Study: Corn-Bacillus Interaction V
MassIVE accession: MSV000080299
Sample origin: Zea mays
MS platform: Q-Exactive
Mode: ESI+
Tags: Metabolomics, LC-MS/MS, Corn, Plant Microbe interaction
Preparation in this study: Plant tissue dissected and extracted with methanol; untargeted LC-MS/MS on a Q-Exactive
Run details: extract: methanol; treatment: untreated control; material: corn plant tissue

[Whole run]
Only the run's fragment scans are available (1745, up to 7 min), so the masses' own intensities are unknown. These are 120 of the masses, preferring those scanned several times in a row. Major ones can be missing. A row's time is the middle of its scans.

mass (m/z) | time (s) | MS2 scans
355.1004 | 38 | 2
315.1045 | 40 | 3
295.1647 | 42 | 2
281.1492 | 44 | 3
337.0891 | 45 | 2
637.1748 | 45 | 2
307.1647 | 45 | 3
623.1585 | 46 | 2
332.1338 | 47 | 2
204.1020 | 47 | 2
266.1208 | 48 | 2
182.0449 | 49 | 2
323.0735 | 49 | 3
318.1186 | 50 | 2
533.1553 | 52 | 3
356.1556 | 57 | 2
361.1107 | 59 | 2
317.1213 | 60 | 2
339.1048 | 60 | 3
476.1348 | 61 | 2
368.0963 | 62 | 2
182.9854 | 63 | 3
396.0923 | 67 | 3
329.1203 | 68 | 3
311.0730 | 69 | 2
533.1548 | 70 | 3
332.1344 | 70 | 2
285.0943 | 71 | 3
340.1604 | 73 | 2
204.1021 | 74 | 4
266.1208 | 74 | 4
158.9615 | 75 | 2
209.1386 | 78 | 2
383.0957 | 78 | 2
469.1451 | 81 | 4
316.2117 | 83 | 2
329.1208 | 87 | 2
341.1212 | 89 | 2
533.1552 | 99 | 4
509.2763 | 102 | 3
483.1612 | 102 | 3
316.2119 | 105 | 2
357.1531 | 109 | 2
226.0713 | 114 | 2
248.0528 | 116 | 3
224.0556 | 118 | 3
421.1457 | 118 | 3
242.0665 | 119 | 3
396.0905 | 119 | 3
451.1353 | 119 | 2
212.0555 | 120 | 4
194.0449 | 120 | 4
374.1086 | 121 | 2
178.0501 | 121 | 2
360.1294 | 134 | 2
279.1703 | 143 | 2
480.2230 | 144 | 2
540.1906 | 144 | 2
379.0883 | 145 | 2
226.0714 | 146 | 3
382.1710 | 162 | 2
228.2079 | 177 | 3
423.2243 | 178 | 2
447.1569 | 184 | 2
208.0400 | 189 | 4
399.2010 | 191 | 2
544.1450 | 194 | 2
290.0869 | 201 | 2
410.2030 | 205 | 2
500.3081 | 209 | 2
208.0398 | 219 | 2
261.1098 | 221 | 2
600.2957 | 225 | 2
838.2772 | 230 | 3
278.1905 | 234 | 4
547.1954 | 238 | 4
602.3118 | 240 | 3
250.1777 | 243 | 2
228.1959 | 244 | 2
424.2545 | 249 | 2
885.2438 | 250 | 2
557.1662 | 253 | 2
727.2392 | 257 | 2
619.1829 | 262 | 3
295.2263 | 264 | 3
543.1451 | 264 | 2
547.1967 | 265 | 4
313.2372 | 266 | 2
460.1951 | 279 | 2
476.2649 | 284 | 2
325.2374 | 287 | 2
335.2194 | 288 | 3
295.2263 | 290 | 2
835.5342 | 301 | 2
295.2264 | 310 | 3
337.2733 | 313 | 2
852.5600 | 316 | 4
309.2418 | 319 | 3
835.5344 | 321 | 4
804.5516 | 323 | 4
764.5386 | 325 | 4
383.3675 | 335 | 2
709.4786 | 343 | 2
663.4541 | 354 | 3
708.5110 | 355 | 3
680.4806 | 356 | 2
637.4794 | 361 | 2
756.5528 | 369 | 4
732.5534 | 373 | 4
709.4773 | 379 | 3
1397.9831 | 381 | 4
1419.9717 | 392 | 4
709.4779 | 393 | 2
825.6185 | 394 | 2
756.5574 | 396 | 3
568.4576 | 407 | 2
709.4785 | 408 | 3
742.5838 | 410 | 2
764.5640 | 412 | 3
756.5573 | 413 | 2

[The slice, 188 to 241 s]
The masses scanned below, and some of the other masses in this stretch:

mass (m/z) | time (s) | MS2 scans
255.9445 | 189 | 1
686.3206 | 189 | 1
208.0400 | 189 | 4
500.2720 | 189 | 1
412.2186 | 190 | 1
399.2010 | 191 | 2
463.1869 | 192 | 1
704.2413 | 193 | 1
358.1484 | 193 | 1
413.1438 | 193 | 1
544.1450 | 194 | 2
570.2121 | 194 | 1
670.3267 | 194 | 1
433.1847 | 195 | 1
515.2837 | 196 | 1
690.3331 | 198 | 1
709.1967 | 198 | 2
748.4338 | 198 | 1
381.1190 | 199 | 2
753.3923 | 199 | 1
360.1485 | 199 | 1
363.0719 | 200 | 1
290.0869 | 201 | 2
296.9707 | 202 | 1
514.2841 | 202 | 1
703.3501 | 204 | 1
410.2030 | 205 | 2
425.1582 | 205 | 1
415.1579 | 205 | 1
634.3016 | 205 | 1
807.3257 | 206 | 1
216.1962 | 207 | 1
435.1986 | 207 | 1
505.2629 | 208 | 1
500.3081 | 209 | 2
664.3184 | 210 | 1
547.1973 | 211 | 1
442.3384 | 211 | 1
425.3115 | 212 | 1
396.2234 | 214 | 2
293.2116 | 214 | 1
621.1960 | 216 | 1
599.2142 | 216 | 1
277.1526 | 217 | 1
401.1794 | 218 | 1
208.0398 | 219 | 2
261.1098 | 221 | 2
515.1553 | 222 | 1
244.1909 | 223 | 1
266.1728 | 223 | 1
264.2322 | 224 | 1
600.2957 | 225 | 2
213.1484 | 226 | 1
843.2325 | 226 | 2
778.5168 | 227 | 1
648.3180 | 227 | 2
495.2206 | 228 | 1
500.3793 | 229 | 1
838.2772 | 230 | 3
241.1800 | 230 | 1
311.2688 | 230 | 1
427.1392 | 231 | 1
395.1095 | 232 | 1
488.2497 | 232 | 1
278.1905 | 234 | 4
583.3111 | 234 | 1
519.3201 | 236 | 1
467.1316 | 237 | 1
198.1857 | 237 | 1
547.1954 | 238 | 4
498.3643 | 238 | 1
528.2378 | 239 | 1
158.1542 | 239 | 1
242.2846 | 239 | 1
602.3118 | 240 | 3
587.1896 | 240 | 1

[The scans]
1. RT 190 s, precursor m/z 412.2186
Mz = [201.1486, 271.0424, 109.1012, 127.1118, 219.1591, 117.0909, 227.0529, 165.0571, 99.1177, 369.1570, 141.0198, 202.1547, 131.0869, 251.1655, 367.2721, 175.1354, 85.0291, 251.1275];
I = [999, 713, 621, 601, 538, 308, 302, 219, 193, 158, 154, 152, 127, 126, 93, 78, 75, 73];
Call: Composition C17H34NO10+; not identified further. Confidence 0.98. Class: Fatty Acyls.
Peaks:
251.1275 C14H19O4+
219.1591 C11H23O4+
201.1486 C11H21O3+
165.0571 C12H7N+•
127.1118 C8H15O+
117.0909 C6H13O2+
109.1012 C8H13+
99.1177 C7H15+
85.0291 C4H5O2+

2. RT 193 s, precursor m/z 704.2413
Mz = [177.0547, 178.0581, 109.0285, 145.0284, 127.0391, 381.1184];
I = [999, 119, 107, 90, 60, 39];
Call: Likely formula C30H38O18 ([M+NH4]+, ion C30H42NO18+). Confidence 0.99. Class: Carboxylic acids and derivatives.
Candidates for C30H38O18 [M+NH4]+, with the chance of each:
COc1cc(C=CC(=O)OCC2OC(COC(C)=O)(OC3OC(COC(C)=O)C(OC(C)=O)C(O)C3OC(C)=O)C(O)C2O)ccc1O: 8%
COc1cc(C=CC(=O)OC2C(O)C(CO)OC2(COC(C)=O)OC2OC(COC(C)=O)C(O)C(OC(C)=O)C2OC(C)=O)ccc1O: 6%
COc1cc(C=CC(=O)OC2C(O)C(CO)OC2(COC(C)=O)OC2OC(COC(C)=O)C(OC(C)=O)C(OC(C)=O)C2O)ccc1O (in silico): 4%
not listed: 82%
Peaks:
177.0547 C10H9O3+
145.0284 C9H5O2+
127.0391 C6H7O3+
109.0285 C6H5O2+

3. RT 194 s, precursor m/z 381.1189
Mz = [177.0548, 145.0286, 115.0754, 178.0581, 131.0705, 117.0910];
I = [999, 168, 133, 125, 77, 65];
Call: Composition C18H21O9+; not identified further. Confidence 0.96. Class: Cinnamic acids and derivatives.
Peaks:
177.0548 C10H9O3+
145.0286 C9H5O2+
131.0705 C6H11O3+
117.0910 C6H13O2+
115.0754 C6H11O2+

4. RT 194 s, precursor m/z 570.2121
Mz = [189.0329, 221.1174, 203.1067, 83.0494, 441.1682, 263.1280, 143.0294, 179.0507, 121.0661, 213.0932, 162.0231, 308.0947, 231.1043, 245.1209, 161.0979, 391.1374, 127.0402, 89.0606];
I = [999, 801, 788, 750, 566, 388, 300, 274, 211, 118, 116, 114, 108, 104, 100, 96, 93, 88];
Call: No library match. No formula scored well. Neutral losses: C5H7NO3 to 441.1682. Fragments with one fitting formula: 83.0494 C5H7O+.

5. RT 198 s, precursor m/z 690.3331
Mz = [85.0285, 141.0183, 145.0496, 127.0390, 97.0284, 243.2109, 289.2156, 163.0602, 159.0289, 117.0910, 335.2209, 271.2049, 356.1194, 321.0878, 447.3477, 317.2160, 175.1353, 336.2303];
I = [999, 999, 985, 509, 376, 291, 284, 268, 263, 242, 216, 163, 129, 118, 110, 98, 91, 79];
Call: Likely formula C32H48O15 ([M+NH4]+, ion C32H52NO15+). Confidence 0.98.
Peaks:
447.3477 C28H47O4+
356.1194 C12H22NO11+
335.2209 C20H31O4+
289.2156 C19H29O2+
271.2049 C19H27O+
243.2109 C18H27+
163.0602 C6H11O5+
159.0289 C6H7O5+
145.0496 C6H9O4+
141.0183 C6H5O4+
127.0390 C6H7O3+
117.0910 C6H13O2+
97.0284 C5H5O2+
85.0285 C4H5O2+

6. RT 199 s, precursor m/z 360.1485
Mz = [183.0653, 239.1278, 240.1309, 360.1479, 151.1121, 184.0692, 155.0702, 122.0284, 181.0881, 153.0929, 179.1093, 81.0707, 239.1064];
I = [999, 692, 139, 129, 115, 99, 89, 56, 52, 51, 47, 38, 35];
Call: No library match. No formula scored well. Fragments with one fitting formula: 155.0702 C8H11O3+, 151.1121 C10H15O+.

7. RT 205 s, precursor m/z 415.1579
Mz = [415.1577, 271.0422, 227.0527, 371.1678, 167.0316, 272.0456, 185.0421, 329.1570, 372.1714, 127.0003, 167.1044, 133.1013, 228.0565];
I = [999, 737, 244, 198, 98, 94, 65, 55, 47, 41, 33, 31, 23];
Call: Likely formula C17H28O10 ([M+Na]+, ion C17H28NaO10+). Confidence 0.94.
Candidates for C17H28O10 [M+Na]+, with the chance of each:
CCCCCCCC(=O)OC1OC(COC(=O)CC(=O)O)C(O)C(O)C1O (in silico): 19%
not listed: 81%
Peaks:
415.1577 C17H28NaO10+ precursor
371.1678 C16H28NaO8+ (loss of CO2)
329.1570 C14H26NaO7+ (loss of C3H2O3)
271.0422 C9H12NaO8+
227.0527 C8H12NaO6+
185.0421 C6H10NaO5+
167.1044 C8H16NaO2+
167.0316 C6H8NaO4+
133.1013 C10H13+
127.0003 C3H4NaO4+

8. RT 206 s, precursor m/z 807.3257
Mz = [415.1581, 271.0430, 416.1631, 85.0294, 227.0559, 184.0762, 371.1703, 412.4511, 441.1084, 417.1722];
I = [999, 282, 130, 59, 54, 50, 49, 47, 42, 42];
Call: Elutes with scan 7, and the two masses fit one molecule, C17H28O10, as [M+Na]+ there and [2M+Na]+ here. The ion is then C34H56NaO20+.
Peaks:
417.1722 C17H30NaO10+
415.1581 C17H28NaO10+
371.1703 C18H27O8+
271.0430 C9H12NaO8+
227.0559 C10H11O6+
85.0294 C4H5O2+

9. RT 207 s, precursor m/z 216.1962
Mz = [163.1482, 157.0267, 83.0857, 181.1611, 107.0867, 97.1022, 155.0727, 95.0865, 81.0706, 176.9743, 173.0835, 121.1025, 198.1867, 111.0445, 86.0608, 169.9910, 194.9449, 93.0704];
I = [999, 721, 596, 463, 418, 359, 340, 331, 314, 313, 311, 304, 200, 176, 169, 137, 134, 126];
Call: Composition C12H26NO2+; not identified further. This scan alone may not settle the call.

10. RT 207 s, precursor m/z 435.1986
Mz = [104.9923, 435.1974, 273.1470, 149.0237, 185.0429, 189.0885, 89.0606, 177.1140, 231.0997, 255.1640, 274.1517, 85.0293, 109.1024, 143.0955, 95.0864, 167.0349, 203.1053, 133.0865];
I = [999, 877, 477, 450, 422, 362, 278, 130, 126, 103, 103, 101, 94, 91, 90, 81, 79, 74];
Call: Best ion formula, uncertain: C21H32NaO8+. Confidence 0.79.
Peaks:
435.1974 C21H32NaO8+ precursor
273.1470 C15H22NaO3+
231.0997 C12H16NaO3+
203.1053 C11H16NaO2+
189.0885 C10H14NaO2+
185.0429 C6H10NaO5+
167.0349 C8H7O4+
149.0237 C8H5O3+
133.0865 C6H13O3+
95.0864 C7H11+
89.0606 C4H9O2+
85.0293 C4H5O2+

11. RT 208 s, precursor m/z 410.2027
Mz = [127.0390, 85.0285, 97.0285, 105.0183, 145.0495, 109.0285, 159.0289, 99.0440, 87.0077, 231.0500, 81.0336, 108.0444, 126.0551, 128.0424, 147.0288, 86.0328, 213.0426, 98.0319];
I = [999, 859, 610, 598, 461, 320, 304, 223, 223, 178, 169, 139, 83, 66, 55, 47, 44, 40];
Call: Appears at about the same time as scan 7, and together they fit one molecule, C17H28O10, as [M+Na]+ there and [M+NH4]+ here. That would make the ion C17H32NO10+.
Candidates for C17H28O10 [M+NH4]+, with the chance of each:
CCCCCCCC(=O)OC1OC(COC(=O)CC(=O)O)C(O)C(O)C1O (in silico): 19%
not listed: 81%
Peaks:
159.0289 C6H7O5+
147.0288 C5H7O5+
145.0495 C6H9O4+
127.0390 C6H7O3+
109.0285 C6H5O2+
105.0183 C3H5O4+
99.0440 C5H7O2+
97.0285 C5H5O2+
87.0077 C3H3O3+
85.0285 C4H5O2+
81.0336 C5H5O+

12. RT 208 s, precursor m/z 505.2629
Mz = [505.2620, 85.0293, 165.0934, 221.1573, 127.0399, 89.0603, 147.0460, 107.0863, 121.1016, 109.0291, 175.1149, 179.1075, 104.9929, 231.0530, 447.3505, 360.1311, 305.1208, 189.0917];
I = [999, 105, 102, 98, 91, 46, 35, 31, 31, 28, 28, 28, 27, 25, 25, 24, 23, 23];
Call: Likely formula C22H42O11 ([M+Na]+, ion C22H42NaO11+). Confidence 0.92. Class: Fatty Acyls. This ion alone may not settle the call.
Peaks:
505.2620 C22H42NaO11+ precursor
305.1208 C11H22NaO8+
189.0917 C12H13O2+
179.1075 C11H15O2+
127.0399 C6H7O3+
121.1016 C9H13+
109.0291 C6H5O2+
107.0863 C8H11+
89.0603 C4H9O2+
85.0293 C4H5O2+

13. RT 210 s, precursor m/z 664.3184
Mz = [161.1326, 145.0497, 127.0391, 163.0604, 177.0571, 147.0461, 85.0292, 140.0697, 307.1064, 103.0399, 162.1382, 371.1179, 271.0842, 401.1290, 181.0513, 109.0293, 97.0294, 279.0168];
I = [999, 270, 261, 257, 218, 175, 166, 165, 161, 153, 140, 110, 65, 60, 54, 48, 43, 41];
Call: Best ion formula, uncertain: C30H50NO15+. Confidence 0.59.
Peaks:
401.1290 C14H25O13+
371.1179 C13H23O12+
307.1064 C15H17NO6+•
177.0571 C13H7N+•
163.0604 C6H11O5+
161.1326 C12H17+
145.0497 C6H9O4+
127.0391 C6H7O3+
109.0293 C6H5O2+
103.0399 C4H7O3+
97.0294 C5H5O2+
85.0292 C4H5O2+

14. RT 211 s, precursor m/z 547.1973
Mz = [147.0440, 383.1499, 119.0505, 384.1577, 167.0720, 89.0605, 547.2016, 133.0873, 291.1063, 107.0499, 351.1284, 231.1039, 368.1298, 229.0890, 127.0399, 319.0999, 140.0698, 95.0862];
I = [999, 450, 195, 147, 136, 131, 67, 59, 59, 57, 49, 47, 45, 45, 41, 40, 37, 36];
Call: Likely formula C31H30O9 ([M+H]+, ion C31H31O9+). Confidence 0.72.
Peaks:
547.2016 C31H31O9+ precursor
384.1577 C22H24O6+•
383.1499 C22H23O6+
291.1063 C12H19O8+
147.0440 C9H7O2+
127.0399 C6H7O3+
107.0499 C7H7O+

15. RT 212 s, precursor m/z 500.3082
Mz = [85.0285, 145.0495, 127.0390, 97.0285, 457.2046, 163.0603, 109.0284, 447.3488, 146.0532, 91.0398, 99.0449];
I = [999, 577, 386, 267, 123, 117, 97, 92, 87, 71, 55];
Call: Comes out with scan 12, and together they fit one molecule, C22H42O11, as [M+Na]+ there and [M+NH4]+ here. The ion is then C22H46NO11+.
Candidates for C22H42O11 [M+NH4]+, with the chance of each:
decyl beta-maltopyranoside, CCCCCCCCCCOC1OC(CO)C(OC2OC(CO)C(O)C(O)C2O)C(O)C1O: 10%
CCCCCCCCCCOC1OC(CO)C(O)C(O)C1OC1OC(CO)C(O)C(O)C1O: 7%
not listed: 83%
Peaks:
163.0603 C6H11O5+
145.0495 C6H9O4+
127.0390 C6H7O3+
109.0284 C6H5O2+
99.0449 C5H7O2+
97.0285 C5H5O2+
91.0398 C3H7O3+
85.0285 C4H5O2+

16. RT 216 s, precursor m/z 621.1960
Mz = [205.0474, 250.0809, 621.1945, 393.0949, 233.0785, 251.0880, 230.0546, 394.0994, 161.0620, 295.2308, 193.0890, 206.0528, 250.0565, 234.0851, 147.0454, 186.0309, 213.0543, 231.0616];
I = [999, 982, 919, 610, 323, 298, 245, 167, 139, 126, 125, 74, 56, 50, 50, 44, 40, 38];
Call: Likely formula C31H34O12 ([M+Na]+, ion C31H34NaO12+). Confidence 0.96.
Candidates for C31H34O12 [M+Na]+, with the chance of each:
COc1cc(C(O)C(CO)Oc2c(OC)cc(C3Oc4c(O)cc(C=CC=O)cc4C3CO)cc2OC)cc(OC)c1O (in silico): 12%
COc1cc(C(O)C(CO)Oc2c(OC)cc(C3Oc4c(OC)cc(C=CC(=O)O)cc4C3CO)cc2OC)ccc1O (in silico): 3%
not listed: 85%
Peaks:
621.1945 C31H34NaO12+ precursor
393.0949 C20H18NaO7+
251.0880 C11H16NaO5+
250.0809 C11H15NaO5+•
233.0785 C11H14NaO4+
230.0546 C11H11NaO4+•
213.0543 C13H9O3+
205.0474 C9H10NaO4+

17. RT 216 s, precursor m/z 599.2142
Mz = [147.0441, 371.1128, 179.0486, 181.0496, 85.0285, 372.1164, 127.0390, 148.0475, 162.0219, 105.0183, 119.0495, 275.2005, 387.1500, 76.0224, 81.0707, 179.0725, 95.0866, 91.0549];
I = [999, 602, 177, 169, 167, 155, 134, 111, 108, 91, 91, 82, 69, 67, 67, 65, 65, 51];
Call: Comes out with scan 16, and together they fit one molecule, C31H34O12, as [M+Na]+ there and [M+H]+ here. That would make the ion C31H35O12+.
Peaks:
371.1128 C20H19O7+
275.2005 C18H27O2+
181.0496 C9H9O4+
179.0486 C13H7O+
147.0441 C9H7O2+
127.0390 C6H7O3+
119.0495 C8H7O+
105.0183 C3H5O4+
91.0549 C7H7+
85.0285 C4H5O2+
81.0707 C6H9+

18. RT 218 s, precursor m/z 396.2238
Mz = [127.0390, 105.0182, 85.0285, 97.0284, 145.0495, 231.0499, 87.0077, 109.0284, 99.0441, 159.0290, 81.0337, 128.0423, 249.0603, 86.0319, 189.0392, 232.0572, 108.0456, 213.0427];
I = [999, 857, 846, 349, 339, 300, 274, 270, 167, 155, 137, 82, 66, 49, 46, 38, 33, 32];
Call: Likely formula C17H30O9 ([M+NH4]+, ion C17H34NO9+). Confidence 1.00. Class: Fatty Acyls.
Candidates for C17H30O9 [M+NH4]+, with the chance of each:
CCCCCCCCOC1OC(COC(=O)CC(=O)O)C(O)C(O)C1O (in silico): 17%
not listed: 83%
Peaks:
189.0392 C7H9O6+
159.0290 C6H7O5+
145.0495 C6H9O4+
127.0390 C6H7O3+
109.0284 C6H5O2+
105.0182 C3H5O4+
99.0441 C5H7O2+
97.0284 C5H5O2+
87.0077 C3H3O3+
85.0285 C4H5O2+
81.0337 C5H5O+

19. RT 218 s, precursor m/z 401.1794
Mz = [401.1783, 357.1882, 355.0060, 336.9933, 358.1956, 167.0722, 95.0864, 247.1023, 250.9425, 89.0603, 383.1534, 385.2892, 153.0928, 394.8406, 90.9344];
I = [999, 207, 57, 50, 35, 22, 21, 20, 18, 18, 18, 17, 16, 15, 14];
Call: Appears at about the same time as scan 18, and the two masses fit one molecule, C17H30O9, as [M+NH4]+ there and [M+Na]+ here. So this ion is probably C17H30NaO9+.
Peaks:
401.1783 C17H30NaO9+ precursor
357.1882 C16H30NaO7+ (loss of CO2)
95.0864 C7H11+
89.0603 C4H9O2+

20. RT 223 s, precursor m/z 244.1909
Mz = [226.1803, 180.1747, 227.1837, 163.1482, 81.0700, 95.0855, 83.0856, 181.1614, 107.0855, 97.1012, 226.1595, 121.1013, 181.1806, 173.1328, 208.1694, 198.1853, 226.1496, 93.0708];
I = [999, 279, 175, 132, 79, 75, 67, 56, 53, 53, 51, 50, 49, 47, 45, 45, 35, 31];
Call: Likely formula C13H25NO3 ([M+H]+, ion C13H26NO3+). Confidence 0.97. Class: Fatty Acyls.
Candidates for C13H25NO3 [M+H]+, with the chance of each:
13-amino-13-oxotridecanoic acid, NC(=O)CCCCCCCCCCCC(=O)O (in silico): 21%
not listed: 79%
Peaks:
226.1803 C13H24NO2+ (loss of H2O)
208.1694 C13H22NO+ (loss of 2 H2O)
198.1853 C12H24NO+ (loss of CH2O2)
180.1747 C12H22N+ (loss of CH2O2 + H2O)
173.1328 C13H17+
163.1482 C12H19+
121.1013 C9H13+
107.0855 C8H11+
97.1012 C7H13+
95.0855 C7H11+
83.0856 C6H11+
81.0700 C6H9+

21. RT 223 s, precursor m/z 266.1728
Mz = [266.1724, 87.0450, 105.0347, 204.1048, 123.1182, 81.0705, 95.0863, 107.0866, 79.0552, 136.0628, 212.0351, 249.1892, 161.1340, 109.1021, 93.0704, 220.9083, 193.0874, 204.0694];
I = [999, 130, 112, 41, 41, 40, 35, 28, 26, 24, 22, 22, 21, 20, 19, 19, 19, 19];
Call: Comes out with scan 20, and together they fit one molecule, C13H25NO3, as [M+H]+ there and [M+Na]+ here. Without that clue: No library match. No formula scored well. Fragments with one fitting formula: 95.0863 C7H11+, 81.0705 C6H9+.

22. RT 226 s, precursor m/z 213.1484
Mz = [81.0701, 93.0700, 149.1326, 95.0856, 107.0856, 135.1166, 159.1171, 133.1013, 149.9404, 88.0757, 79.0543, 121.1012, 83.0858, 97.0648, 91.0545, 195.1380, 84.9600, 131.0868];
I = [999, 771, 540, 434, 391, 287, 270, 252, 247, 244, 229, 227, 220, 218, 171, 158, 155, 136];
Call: Composition C12H21O3+; not identified further. Confidence 1.00.
Peaks:
195.1380 C12H19O2+ (loss of H2O)
159.1171 C12H15+ (loss of 3 H2O)
149.1326 C11H17+ (loss of CH2O2 + H2O)
135.1166 C10H15+ (loss of C2H6O3)
133.1013 C10H13+
121.1012 C9H13+ (loss of C3H8O3)
107.0856 C8H11+
97.0648 C6H9O+
95.0856 C7H11+
93.0700 C7H9+
91.0545 C7H7+
83.0858 C6H11+
81.0701 C6H9+
79.0543 C6H7+

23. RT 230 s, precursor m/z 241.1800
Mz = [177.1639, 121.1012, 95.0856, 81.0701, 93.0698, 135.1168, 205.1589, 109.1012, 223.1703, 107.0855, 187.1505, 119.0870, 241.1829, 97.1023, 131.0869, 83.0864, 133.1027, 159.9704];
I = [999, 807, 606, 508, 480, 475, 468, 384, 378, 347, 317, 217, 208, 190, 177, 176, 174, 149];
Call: Composition C14H25O3+; not identified further. Confidence 0.99.
Peaks:
223.1703 C14H23O2+ (loss of H2O)
205.1589 C14H21O+ (loss of 2 H2O)
177.1639 C13H21+ (loss of CH2O2 + H2O)
135.1168 C10H15+
121.1012 C9H13+
109.1012 C8H13+
107.0855 C8H11+
95.0856 C7H11+
93.0698 C7H9+
83.0864 C6H11+
81.0701 C6H9+

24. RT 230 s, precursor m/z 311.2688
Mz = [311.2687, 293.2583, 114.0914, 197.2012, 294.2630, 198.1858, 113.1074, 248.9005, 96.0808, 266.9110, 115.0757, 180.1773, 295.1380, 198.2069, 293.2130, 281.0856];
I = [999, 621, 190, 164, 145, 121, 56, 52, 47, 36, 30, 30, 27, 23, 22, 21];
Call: Composition C18H35N2O2+; not identified further. Confidence 0.97.
Candidates for C18H34N2O2 [M+H]+, with the chance of each:
1,8-diazacycloicosane-2,9-dione, O=C1CCCCCCCCCCCNC(=O)CCCCCN1: 43%
not listed: 57%
Peaks:
311.2687 C18H35N2O2+ precursor
293.2583 C18H33N2O+ (loss of H2O)
198.1858 C12H24NO+
197.2012 C12H25N2+
115.0757 C6H11O2+
114.0914 C6H12NO+
113.1074 C6H13N2+
96.0808 C6H10N+

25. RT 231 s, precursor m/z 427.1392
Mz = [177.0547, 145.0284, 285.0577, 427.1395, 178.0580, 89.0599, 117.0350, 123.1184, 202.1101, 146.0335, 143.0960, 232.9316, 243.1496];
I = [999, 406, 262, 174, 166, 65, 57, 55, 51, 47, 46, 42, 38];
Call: Composition C23H23O8+; not identified further. This ion alone may not settle the call. Confidence 0.97.
Peaks:
427.1395 C23H23O8+ precursor
177.0547 C10H9O3+
145.0284 C9H5O2+
89.0599 C4H9O2+

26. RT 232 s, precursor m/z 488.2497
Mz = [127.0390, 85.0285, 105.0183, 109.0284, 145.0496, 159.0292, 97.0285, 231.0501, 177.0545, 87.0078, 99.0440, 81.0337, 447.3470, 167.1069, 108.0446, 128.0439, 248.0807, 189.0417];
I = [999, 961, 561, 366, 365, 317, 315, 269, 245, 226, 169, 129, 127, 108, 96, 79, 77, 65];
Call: Likely formula C23H34O10 ([M+NH4]+, ion C23H38NO10+). Confidence 0.89.
Candidates for C23H34O10 [M+NH4]+, with the chance of each:
CC(C)(C)c1cc(OC2OC(COC(=O)CC(=O)O)C(O)C(O)C2O)cc(C(C)(C)C)c1O (in silico): 10%
not listed: 90%
Peaks:
231.0501 C9H11O7+
177.0545 C10H9O3+
167.1069 C10H15O2+
159.0292 C6H7O5+
145.0496 C6H9O4+
127.0390 C6H7O3+
109.0284 C6H5O2+
105.0183 C3H5O4+
99.0440 C5H7O2+
97.0285 C5H5O2+
87.0078 C3H3O3+
85.0285 C4H5O2+
81.0337 C5H5O+

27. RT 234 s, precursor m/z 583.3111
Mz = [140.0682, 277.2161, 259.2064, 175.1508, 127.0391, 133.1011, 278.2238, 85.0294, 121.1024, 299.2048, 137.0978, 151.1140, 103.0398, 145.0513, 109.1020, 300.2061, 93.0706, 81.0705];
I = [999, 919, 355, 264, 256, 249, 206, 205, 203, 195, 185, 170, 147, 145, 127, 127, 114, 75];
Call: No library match. No formula scored well. Neutral losses: C12H20O10 to 259.2064. Fragments with one fitting formula: 133.1011 C10H13+, 127.0391 C6H7O3+, 109.1020 C8H13+, 103.0398 C4H7O3+, 93.0706 C7H9+, 81.0705 C6H9+.

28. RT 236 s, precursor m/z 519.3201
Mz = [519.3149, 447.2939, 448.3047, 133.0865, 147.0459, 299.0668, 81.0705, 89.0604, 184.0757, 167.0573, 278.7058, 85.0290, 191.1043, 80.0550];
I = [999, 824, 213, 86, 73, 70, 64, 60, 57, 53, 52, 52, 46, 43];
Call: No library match. No formula scored well. Fragments with one fitting formula: 133.0865 C6H13O3+, 89.0604 C4H9O2+, 85.0290 C4H5O2+, 81.0705 C6H9+.

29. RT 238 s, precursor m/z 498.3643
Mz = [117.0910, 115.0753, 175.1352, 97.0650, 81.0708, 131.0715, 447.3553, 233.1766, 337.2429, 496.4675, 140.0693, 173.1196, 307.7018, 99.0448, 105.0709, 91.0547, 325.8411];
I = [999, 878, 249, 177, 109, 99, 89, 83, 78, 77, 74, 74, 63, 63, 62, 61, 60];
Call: Composition C24H52NO9+; not identified further. Confidence 0.97.
Peaks:
175.1352 C12H17N+•
117.0910 C6H13O2+
115.0753 C6H11O2+
99.0448 C5H7O2+
97.0650 C6H9O+
91.0547 C7H7+
81.0708 C6H9+

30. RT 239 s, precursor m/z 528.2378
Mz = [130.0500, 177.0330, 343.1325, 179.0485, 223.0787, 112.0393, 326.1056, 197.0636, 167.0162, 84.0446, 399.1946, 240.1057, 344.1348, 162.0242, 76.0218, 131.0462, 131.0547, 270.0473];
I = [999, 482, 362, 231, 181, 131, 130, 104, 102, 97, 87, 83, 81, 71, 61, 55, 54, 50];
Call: [M+H]+ of C24H37N3O8S; a weak lead is CC(C)(C)c1cc(C(C)(C)C)c(SCC(NC(=O)CCC(N)C(=O)O)C(=O)NCC(=O)O)c(O)c1O or something close to it. Confidence 0.51. Class: Carboxylic acids and derivatives.
Peaks:
399.1946 C19H31N2O5S+
343.1325 C15H23N2O5S+
326.1056 C15H20NO5S+
240.1057 C12H18NO2S+
223.0787 C12H15O2S+
197.0636 C10H13O2S+
167.0162 C8H7O2S+
130.0500 C5H8NO3+
112.0393 C5H6NO2+
84.0446 C4H6NO+
76.0218 C2H6NS+

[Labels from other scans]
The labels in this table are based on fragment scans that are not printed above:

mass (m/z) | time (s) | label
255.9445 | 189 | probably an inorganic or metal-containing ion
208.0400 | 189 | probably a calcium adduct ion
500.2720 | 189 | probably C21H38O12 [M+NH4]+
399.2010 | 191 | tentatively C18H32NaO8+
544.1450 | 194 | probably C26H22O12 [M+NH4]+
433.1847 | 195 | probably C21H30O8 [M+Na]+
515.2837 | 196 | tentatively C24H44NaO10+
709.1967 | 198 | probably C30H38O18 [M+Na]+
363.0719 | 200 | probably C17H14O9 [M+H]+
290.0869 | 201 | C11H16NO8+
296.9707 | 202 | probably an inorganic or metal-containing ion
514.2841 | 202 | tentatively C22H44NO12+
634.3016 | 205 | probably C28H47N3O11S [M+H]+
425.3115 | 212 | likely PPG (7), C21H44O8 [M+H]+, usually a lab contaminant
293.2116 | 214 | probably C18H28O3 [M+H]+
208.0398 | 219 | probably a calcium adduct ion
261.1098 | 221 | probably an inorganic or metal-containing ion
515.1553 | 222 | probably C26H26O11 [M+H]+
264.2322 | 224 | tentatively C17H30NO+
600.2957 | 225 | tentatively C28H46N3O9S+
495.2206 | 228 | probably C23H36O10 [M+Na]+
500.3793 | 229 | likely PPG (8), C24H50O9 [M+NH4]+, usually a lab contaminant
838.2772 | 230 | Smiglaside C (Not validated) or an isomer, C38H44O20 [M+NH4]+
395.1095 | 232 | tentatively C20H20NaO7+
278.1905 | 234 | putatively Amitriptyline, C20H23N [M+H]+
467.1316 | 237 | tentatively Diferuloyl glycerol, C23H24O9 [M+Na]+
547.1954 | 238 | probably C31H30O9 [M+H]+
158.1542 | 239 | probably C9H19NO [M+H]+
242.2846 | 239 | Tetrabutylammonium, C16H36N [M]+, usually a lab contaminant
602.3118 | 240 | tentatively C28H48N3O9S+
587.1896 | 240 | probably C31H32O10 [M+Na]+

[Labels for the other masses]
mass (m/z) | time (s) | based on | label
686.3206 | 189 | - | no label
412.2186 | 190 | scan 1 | C17H34NO10+
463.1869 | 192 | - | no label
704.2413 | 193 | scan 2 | probably C30H38O18 [M+NH4]+
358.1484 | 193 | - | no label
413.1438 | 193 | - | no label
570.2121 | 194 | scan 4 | no label
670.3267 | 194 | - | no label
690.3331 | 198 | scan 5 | probably C32H48O15 [M+NH4]+
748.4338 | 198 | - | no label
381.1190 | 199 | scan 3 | C18H21O9+
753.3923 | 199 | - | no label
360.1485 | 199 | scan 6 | no label
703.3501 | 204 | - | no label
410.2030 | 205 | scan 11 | probably C17H28O10 [M+NH4]+
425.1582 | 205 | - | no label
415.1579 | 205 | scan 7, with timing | probably [M+Na]+ of the molecule that gives 410.2030 (C17H28O10)
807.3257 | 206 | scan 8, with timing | probably [2M+Na]+ of the molecule that gives 410.2030 (C17H28O10)
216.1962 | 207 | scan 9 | probably C12H26NO2+
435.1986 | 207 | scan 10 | tentatively C21H32NaO8+
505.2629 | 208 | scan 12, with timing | probably [M+Na]+ of the molecule that gives 500.3081 (C22H42O11)
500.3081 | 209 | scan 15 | probably C22H42O11 [M+NH4]+
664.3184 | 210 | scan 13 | tentatively C30H50NO15+
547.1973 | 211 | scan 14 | probably C31H30O9 [M+H]+
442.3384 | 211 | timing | probably [M+NH4]+ of the molecule that gives 425.3115 (likely PPG (7)), usually a lab contaminant
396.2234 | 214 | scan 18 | probably C17H30O9 [M+NH4]+
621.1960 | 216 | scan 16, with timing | probably [M+Na]+ of the molecule that gives 599.2142 (C31H34O12)
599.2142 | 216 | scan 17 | probably C31H34O12 [M+H]+
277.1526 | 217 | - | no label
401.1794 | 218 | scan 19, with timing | probably [M+Na]+ of the molecule that gives 396.2234 (C17H30O9)
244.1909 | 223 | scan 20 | probably C13H25NO3 [M+H]+
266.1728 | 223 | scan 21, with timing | probably [M+Na]+ of the molecule that gives 244.1909 (C13H25NO3)
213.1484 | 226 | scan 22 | C12H21O3+
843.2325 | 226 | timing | probably [M+Na]+ of the molecule that gives 838.2772 (Smiglaside C (Not validated) or an isomer)
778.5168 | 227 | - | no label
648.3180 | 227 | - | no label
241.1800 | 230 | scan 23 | C14H25O3+
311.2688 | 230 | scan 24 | C18H35N2O2+
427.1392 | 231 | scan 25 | probably C23H23O8+
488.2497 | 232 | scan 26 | probably C23H34O10 [M+NH4]+
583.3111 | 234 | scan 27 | no label
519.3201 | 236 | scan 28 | no label
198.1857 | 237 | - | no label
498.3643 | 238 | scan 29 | C24H52NO9+
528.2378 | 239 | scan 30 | tentatively CC(C)(C)c1cc(C(C)(C)C)c(SCC(NC(=O)CCC(N)C(=O)O)C(=O)NCC(=O)O)c(O)c1O or an isomer, C24H37N3O8S [M+H]+, usually a lab contaminant

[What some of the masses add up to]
- At 205 s, 3 masses probably come from one molecule, C17H28O10: 410.2030 [M+NH4]+, 415.1579 [M+Na]+ and 807.3257 [2M+Na]+.
- At 209 s, 2 masses probably come from one molecule, C22H42O11: 500.3081 [M+NH4]+ and 505.2629 [M+Na]+.
- At 212 s, 2 masses probably come from one molecule, likely PPG (7) (C21H44O8), usually a lab contaminant: 425.3115 [M+H]+ and 442.3384 [M+NH4]+.
- At 214 s, 2 masses probably come from one molecule, C17H30O9: 396.2234 [M+NH4]+ and 401.1794 [M+Na]+.
- At 216 s, 2 masses probably come from one molecule, C31H34O12: 599.2142 [M+H]+ and 621.1960 [M+Na]+.
- At 223 s, 2 masses probably come from one molecule, C13H25NO3: 244.1909 [M+H]+ and 266.1728 [M+Na]+.
- At 230 s, 2 masses probably come from one molecule, Smiglaside C (Not validated) or an isomer (C38H44O20): 838.2772 [M+NH4]+ and 843.2325 [M+Na]+.